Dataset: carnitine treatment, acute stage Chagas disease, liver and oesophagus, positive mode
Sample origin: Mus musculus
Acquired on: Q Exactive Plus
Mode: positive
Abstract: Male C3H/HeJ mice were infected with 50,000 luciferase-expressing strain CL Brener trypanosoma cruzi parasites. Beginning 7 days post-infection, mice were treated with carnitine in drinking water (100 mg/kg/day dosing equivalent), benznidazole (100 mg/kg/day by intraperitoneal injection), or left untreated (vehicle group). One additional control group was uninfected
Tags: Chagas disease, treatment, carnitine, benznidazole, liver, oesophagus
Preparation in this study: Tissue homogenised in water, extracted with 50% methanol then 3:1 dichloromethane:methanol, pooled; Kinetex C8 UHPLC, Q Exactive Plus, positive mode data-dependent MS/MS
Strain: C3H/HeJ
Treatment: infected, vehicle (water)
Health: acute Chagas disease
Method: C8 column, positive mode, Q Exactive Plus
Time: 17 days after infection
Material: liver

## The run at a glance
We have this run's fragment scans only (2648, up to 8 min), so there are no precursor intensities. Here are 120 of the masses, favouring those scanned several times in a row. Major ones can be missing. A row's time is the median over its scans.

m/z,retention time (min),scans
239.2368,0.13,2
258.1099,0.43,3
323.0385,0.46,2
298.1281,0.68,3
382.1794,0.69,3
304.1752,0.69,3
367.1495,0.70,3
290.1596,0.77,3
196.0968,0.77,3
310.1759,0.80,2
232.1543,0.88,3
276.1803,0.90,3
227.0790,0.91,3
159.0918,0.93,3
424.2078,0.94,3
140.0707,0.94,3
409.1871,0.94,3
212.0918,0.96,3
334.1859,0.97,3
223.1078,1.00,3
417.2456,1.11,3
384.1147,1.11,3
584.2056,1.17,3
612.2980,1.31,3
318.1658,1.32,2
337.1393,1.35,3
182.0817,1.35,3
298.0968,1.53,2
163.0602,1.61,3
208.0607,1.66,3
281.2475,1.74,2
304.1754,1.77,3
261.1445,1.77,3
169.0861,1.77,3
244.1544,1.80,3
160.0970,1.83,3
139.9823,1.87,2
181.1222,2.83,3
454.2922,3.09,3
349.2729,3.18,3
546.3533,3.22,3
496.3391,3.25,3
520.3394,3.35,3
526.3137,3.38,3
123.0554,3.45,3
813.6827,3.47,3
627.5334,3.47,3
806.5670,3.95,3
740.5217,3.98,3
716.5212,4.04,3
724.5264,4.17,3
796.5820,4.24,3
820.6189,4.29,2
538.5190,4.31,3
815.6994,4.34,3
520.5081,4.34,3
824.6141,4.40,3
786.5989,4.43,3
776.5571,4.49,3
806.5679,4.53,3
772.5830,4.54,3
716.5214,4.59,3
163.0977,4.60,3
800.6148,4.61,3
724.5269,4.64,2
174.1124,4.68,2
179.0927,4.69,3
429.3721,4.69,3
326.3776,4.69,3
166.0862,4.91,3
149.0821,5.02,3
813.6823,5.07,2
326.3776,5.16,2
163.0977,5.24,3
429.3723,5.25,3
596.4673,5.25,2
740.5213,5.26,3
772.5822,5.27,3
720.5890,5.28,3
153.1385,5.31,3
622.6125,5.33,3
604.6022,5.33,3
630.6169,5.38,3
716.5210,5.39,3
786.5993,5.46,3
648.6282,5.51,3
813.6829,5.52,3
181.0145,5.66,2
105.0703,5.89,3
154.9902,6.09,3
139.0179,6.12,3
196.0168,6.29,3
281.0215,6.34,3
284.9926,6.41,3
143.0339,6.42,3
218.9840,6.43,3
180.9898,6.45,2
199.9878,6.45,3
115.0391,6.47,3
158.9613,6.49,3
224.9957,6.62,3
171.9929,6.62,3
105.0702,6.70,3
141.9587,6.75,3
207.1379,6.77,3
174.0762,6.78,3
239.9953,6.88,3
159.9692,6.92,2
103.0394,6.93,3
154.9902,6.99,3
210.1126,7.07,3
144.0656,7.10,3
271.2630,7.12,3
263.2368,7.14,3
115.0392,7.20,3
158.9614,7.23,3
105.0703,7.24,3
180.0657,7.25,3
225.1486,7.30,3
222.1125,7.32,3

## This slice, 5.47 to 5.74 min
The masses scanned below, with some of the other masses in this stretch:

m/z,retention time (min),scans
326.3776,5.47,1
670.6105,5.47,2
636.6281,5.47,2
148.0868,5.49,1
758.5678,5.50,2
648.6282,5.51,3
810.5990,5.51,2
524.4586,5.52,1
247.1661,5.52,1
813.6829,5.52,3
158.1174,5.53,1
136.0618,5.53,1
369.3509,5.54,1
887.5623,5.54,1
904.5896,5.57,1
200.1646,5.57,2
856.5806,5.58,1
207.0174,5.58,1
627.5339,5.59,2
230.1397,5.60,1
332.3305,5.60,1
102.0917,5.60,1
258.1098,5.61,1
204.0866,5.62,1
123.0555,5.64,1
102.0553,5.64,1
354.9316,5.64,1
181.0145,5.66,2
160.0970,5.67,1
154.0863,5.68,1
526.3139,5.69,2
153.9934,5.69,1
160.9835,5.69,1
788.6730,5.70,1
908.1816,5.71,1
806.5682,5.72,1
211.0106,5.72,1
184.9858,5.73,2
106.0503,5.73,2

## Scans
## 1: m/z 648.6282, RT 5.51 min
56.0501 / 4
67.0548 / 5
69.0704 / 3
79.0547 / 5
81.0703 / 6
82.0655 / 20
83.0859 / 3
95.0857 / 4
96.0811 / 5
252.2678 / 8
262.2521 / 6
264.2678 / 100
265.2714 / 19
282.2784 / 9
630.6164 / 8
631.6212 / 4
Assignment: The fragments point to ceramide: Cer 18:1;O2/24:1, C42H81NO3, [M+H]+.
Fragment ions: 56.0501 = C3H6N+; 67.0548 = C5H7+; 79.0547 = C6H7+; 81.0703 = C6H9+; 82.0655 = C5H8N+; 95.0857 = C7H11+; 96.0811 = C6H10N+

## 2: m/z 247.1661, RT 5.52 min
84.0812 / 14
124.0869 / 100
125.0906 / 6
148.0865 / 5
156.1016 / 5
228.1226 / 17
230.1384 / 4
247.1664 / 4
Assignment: Composition C12H19N6+; not identified further.
Fragment ions: 84.0812 = C5H10N+; 124.0869 = C6H10N3+; 148.0865 = C8H10N3+ (C4H9N3 lost); 247.1664 = C12H19N6+ precursor

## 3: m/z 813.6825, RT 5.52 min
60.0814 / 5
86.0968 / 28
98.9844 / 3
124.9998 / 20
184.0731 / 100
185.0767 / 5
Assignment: Level 3: SM 42:2;O2 | C47H93N2O6P | [M+H]+.
Fragment ions: 60.0814 = C3H10N+; 86.0968 = C5H12N+; 124.9998 = C2H6O4P+; 184.0731 = C5H15NO4P+

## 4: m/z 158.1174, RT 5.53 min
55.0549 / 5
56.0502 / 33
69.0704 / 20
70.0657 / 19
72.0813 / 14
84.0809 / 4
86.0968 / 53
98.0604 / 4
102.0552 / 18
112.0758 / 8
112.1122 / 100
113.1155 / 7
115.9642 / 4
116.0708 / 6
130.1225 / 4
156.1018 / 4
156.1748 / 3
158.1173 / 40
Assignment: Likely formula C8H15NO2 ([M+H]+, ion C8H16NO2+).
Possible structures for C8H15NO2 [M+H]+ (probability): 13% 2-(ethenylamino)-4-methylpentanoic acid, C=CNC(CC(C)C)C(=O)O; 4% 2-methyl-4-(2-methylpropyl)-1,3-oxazolidin-5-one, CC(C)CC1NC(C)OC1=O; 83% something else
Fragment ions: 55.0549 = C4H7+; 56.0502 = C3H6N+; 69.0704 = C5H9+ (C3H7NO2 lost); 70.0657 = C4H8N+ (C4H8O2 lost); 72.0813 = C4H10N+ (C4H6O2 lost); 84.0809 = C5H10N+ (C3H6O2 lost); 86.0968 = C5H12N+ (C3H4O2 lost); 98.0604 = C5H8NO+ (C3H8O lost); 102.0552 = C4H8NO2+ (C4H8 lost); 112.0758 = C6H10NO+ (C2H6O lost); 112.1122 = C7H14N+ (CH2O2 lost); 116.0708 = C5H10NO2+ (C3H6 lost); 130.1225 = C7H16NO+ (CO lost); 158.1173 = C8H16NO2+ precursor

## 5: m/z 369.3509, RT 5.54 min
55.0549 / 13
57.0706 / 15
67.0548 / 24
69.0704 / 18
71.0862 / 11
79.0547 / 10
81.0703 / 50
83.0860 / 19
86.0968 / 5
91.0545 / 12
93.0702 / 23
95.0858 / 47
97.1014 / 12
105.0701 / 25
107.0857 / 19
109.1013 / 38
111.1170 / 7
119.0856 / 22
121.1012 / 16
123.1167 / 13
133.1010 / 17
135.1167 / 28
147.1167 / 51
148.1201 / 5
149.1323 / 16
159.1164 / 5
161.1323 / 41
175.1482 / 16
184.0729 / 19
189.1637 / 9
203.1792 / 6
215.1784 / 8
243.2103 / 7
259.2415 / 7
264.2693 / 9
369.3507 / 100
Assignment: The ion is best explained as C27H45+.
Fragment ions: 55.0549 = C4H7+; 57.0706 = C4H9+; 67.0548 = C5H7+; 69.0704 = C5H9+; 71.0862 = C5H11+; 79.0547 = C6H7+; 81.0703 = C6H9+; 83.0860 = C6H11+; 91.0545 = C7H7+; 93.0702 = C7H9+; 95.0858 = C7H11+; 97.1014 = C7H13+; 105.0701 = C8H9+; 107.0857 = C8H11+; 109.1013 = C8H13+; 111.1170 = C8H15+; 119.0856 = C9H11+; 121.1012 = C9H13+; 123.1167 = C9H15+; 133.1010 = C10H13+; 135.1167 = C10H15+; 147.1167 = C11H15+; 149.1323 = C11H17+; 159.1164 = C12H15+; 161.1323 = C12H17+; 175.1482 = C13H19+; 189.1637 = C14H21+; 203.1792 = C15H23+; 243.2103 = C18H27+; 259.2415 = C19H31+; 369.3507 = C27H45+ precursor

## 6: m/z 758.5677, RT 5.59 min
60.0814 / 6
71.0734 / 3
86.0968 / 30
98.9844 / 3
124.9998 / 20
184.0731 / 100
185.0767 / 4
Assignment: PC 34:2, C42H80NO8P, [M+H]+; phosphatidylcholine by its class-specific fragments.
Fragment ions: 60.0814 = C3H10N+; 86.0968 = C5H12N+; 124.9998 = C2H6O4P+; 184.0731 = C5H15NO4P+

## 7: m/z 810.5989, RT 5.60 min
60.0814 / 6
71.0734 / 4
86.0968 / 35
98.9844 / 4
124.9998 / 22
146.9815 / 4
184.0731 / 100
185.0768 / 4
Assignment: Likely formula C46H84NO8P ([M+H]+, ion C46H85NO8P+).
Fragment ions: 60.0814 = C3H10N+; 86.0968 = C5H12N+; 124.9998 = C2H6O4P+; 184.0731 = C5H15NO4P+

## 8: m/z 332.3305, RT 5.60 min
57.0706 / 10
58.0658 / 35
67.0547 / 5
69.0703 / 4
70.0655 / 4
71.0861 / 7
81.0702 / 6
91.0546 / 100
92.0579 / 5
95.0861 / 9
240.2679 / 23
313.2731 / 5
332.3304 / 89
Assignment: [M]+ of C23H42N: Benzyl-dimethyl-tetradecylammonium, CCCCCCCCCCCCCC[N+](C)(C)Cc1ccccc1, or an isomer much like it.
Possible structures for C23H42N [M]+ (probability): 47% Benzyl-dimethyl-tetradecylammonium, CCCCCCCCCCCCCC[N+](C)(C)Cc1ccccc1; 53% something else
Fragment ions: 57.0706 = C4H9+; 58.0658 = C3H8N+; 67.0547 = C5H7+; 69.0703 = C5H9+; 70.0655 = C4H8N+; 71.0861 = C5H11+; 81.0702 = C6H9+; 91.0546 = C7H7+; 95.0861 = C7H11+; 332.3304 = C23H42N+ precursor

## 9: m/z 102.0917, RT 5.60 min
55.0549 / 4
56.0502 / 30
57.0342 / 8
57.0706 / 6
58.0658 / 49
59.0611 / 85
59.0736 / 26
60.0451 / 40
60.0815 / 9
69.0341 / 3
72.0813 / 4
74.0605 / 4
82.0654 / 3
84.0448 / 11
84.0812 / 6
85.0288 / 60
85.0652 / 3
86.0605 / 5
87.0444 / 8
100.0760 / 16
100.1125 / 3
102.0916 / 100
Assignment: Composition C5H12NO+; not identified further.

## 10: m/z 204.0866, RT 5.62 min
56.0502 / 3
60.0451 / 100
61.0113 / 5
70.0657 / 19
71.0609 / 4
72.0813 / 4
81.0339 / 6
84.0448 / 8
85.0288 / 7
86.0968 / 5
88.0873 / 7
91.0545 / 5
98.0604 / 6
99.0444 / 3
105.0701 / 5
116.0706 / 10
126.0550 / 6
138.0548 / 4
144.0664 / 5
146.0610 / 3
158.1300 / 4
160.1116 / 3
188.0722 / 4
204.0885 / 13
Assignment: Composition C8H14NO5+; not identified further.
Fragment ions: 60.0451 = C2H6NO+; 70.0657 = C4H8N+; 81.0339 = C5H5O+; 84.0448 = C4H6NO+; 85.0288 = C4H5O2+; 86.0968 = C5H12N+; 91.0545 = C7H7+; 98.0604 = C5H8NO+; 116.0706 = C5H10NO2+ (C3H4O3 lost); 126.0550 = C6H8NO2+ (C2H6O3 lost); 144.0664 = C6H10NO3+ (C2H4O2 lost); 204.0885 = C8H14NO5+ precursor

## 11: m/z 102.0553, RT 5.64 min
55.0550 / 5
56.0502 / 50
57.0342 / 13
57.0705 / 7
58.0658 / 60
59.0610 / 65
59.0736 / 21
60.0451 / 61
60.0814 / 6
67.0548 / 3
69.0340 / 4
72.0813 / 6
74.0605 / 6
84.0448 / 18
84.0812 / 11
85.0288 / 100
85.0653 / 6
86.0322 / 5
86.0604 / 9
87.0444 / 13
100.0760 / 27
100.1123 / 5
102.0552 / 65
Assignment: Composition C4H8NO2+; not identified further.
Fragment ions: 56.0502 = C3H6N+ (CH2O2 lost); 57.0342 = C3H5O+ (CH3NO lost); 58.0658 = C3H8N+ (CO2 lost); 60.0451 = C2H6NO+ (C2H2O lost); 74.0605 = C3H8NO+ (CO lost); 84.0448 = C4H6NO+ (H2O lost); 85.0288 = C4H5O2+ (NH3 lost); 102.0552 = C4H8NO2+ precursor

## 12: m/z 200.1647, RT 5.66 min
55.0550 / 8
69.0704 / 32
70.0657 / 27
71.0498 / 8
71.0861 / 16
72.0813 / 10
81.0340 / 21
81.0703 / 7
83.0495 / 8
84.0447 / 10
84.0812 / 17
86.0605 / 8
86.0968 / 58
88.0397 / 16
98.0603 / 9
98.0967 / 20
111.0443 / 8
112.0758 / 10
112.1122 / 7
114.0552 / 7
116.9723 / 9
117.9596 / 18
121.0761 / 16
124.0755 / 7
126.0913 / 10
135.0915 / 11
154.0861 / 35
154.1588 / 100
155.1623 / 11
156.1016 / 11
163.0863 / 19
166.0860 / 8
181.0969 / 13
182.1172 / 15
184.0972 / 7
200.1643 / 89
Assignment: Likely formula C11H21NO2 ([M+H]+, ion C11H22NO2+).
Fragment ions: 55.0550 = C4H7+; 69.0704 = C5H9+; 70.0657 = C4H8N+; 71.0498 = C4H7O+; 71.0861 = C5H11+; 72.0813 = C4H10N+; 81.0340 = C5H5O+; 81.0703 = C6H9+; 83.0495 = C5H7O+; 84.0447 = C4H6NO+; 84.0812 = C5H10N+; 86.0605 = C4H8NO+; 86.0968 = C5H12N+; 88.0397 = C3H6NO2+; 98.0603 = C5H8NO+; 98.0967 = C6H12N+; 112.0758 = C6H10NO+ (C5H12O lost); 112.1122 = C7H14N+ (C4H8O2 lost); 114.0552 = C5H8NO2+ (C6H14 lost); 126.0913 = C7H12NO+ (C4H10O lost); 154.1588 = C10H20N+ (CH2O2 lost); 156.1016 = C8H14NO2+ (C3H8 lost); 200.1643 = C11H22NO2+ precursor

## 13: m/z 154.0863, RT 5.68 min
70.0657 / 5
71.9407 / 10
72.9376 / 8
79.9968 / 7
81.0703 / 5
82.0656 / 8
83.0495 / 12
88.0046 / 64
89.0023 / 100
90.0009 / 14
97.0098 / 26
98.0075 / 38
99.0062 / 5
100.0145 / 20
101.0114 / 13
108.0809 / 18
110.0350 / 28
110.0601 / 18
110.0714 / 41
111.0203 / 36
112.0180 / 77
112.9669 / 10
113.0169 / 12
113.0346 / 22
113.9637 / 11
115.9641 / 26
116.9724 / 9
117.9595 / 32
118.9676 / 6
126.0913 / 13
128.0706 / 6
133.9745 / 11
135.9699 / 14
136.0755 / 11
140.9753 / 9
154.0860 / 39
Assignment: Ion formula probably C8H12NO2+. Some main peaks are unassigned, so the spectrum may be mixed.

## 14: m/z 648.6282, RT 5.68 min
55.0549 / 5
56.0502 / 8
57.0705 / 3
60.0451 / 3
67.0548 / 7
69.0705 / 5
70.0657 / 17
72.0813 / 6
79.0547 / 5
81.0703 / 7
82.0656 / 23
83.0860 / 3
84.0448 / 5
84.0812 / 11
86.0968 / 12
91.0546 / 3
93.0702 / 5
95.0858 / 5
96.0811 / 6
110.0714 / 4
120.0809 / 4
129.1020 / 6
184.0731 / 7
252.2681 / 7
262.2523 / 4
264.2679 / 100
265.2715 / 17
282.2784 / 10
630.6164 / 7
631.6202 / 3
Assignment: Lipid: Cer 18:1;O2/24:1 (C42H81NO3, [M+H]+).
Fragment ions: 55.0549 = C4H7+; 56.0502 = C3H6N+; 67.0548 = C5H7+; 69.0705 = C5H9+; 70.0657 = C4H8N+; 72.0813 = C4H10N+; 79.0547 = C6H7+; 81.0703 = C6H9+; 82.0656 = C5H8N+; 84.0448 = C4H6NO+; 84.0812 = C5H10N+; 93.0702 = C7H9+; 95.0858 = C7H11+; 96.0811 = C6H10N+; 252.2681 = C17H34N+; 262.2523 = C18H32N+; 282.2784 = C18H36NO+

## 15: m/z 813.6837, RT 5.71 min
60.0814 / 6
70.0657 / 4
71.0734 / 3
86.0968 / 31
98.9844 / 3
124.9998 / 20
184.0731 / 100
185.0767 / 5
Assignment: SM 42:2;O2, C47H93N2O6P, [M+H]+; sphingomyelin by its class-specific fragments. Only the total of carbons and double bonds is known.
Fragment ions: 60.0814 = C3H10N+; 70.0657 = C4H8N+; 86.0968 = C5H12N+; 124.9998 = C2H6O4P+; 184.0731 = C5H15NO4P+

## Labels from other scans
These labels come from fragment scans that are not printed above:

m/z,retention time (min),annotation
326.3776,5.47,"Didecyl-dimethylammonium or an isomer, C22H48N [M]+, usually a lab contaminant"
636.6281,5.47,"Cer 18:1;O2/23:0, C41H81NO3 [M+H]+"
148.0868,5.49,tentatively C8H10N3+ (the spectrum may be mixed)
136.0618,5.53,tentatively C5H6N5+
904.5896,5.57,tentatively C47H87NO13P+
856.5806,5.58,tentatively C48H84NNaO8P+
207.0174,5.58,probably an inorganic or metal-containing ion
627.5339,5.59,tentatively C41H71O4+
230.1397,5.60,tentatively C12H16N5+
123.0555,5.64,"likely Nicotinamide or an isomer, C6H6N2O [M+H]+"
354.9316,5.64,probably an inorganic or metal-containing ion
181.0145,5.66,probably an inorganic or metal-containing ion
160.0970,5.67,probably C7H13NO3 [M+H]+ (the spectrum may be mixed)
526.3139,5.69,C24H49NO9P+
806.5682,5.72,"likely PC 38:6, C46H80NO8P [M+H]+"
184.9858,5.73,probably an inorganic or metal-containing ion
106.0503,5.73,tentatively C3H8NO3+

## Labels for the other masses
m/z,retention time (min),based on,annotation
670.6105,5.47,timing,probably [M+Na]+ of the molecule that gives 648.6282 (Cer 18:1;O2/24:1)
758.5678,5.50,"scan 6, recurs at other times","PC 34:2, C42H80NO8P [M+H]+ (perhaps background, or a peak's tail)"
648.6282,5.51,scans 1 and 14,"Cer 18:1;O2/24:1, C42H81NO3 [M+H]+"
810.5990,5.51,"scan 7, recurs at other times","probably C46H84NO8P [M+H]+ (perhaps background, or a peak's tail)"
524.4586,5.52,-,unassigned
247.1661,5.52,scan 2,C12H19N6+
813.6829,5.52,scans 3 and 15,"SM 42:2;O2, C47H93N2O6P [M+H]+"
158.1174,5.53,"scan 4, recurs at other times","probably C8H15NO2 [M+H]+ (perhaps background, or a peak's tail)"
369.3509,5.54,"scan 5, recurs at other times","C27H45+ (perhaps background, or a peak's tail)"
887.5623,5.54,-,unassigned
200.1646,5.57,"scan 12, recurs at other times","probably C11H21NO2 [M+H]+ (perhaps background, or a peak's tail)"
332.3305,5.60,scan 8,"Benzyl-dimethyl-tetradecylammonium or an isomer, C23H42N [M]+, usually a lab contaminant"
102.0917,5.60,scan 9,probably C5H12NO+
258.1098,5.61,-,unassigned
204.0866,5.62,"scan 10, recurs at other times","C8H14NO5+ (perhaps background, or a peak's tail)"
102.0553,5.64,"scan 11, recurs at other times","C4H8NO2+ (perhaps background, or a peak's tail)"
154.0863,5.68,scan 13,tentatively C8H12NO2+ (the spectrum may be mixed)
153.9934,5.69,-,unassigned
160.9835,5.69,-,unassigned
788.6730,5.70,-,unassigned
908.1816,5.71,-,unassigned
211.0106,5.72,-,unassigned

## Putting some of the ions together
- At 5.51 min, 2 masses probably come from one molecule, Cer 18:1;O2/24:1 (C42H81NO3): 648.6282 [M+H]+ and 670.6105 [M+Na]+.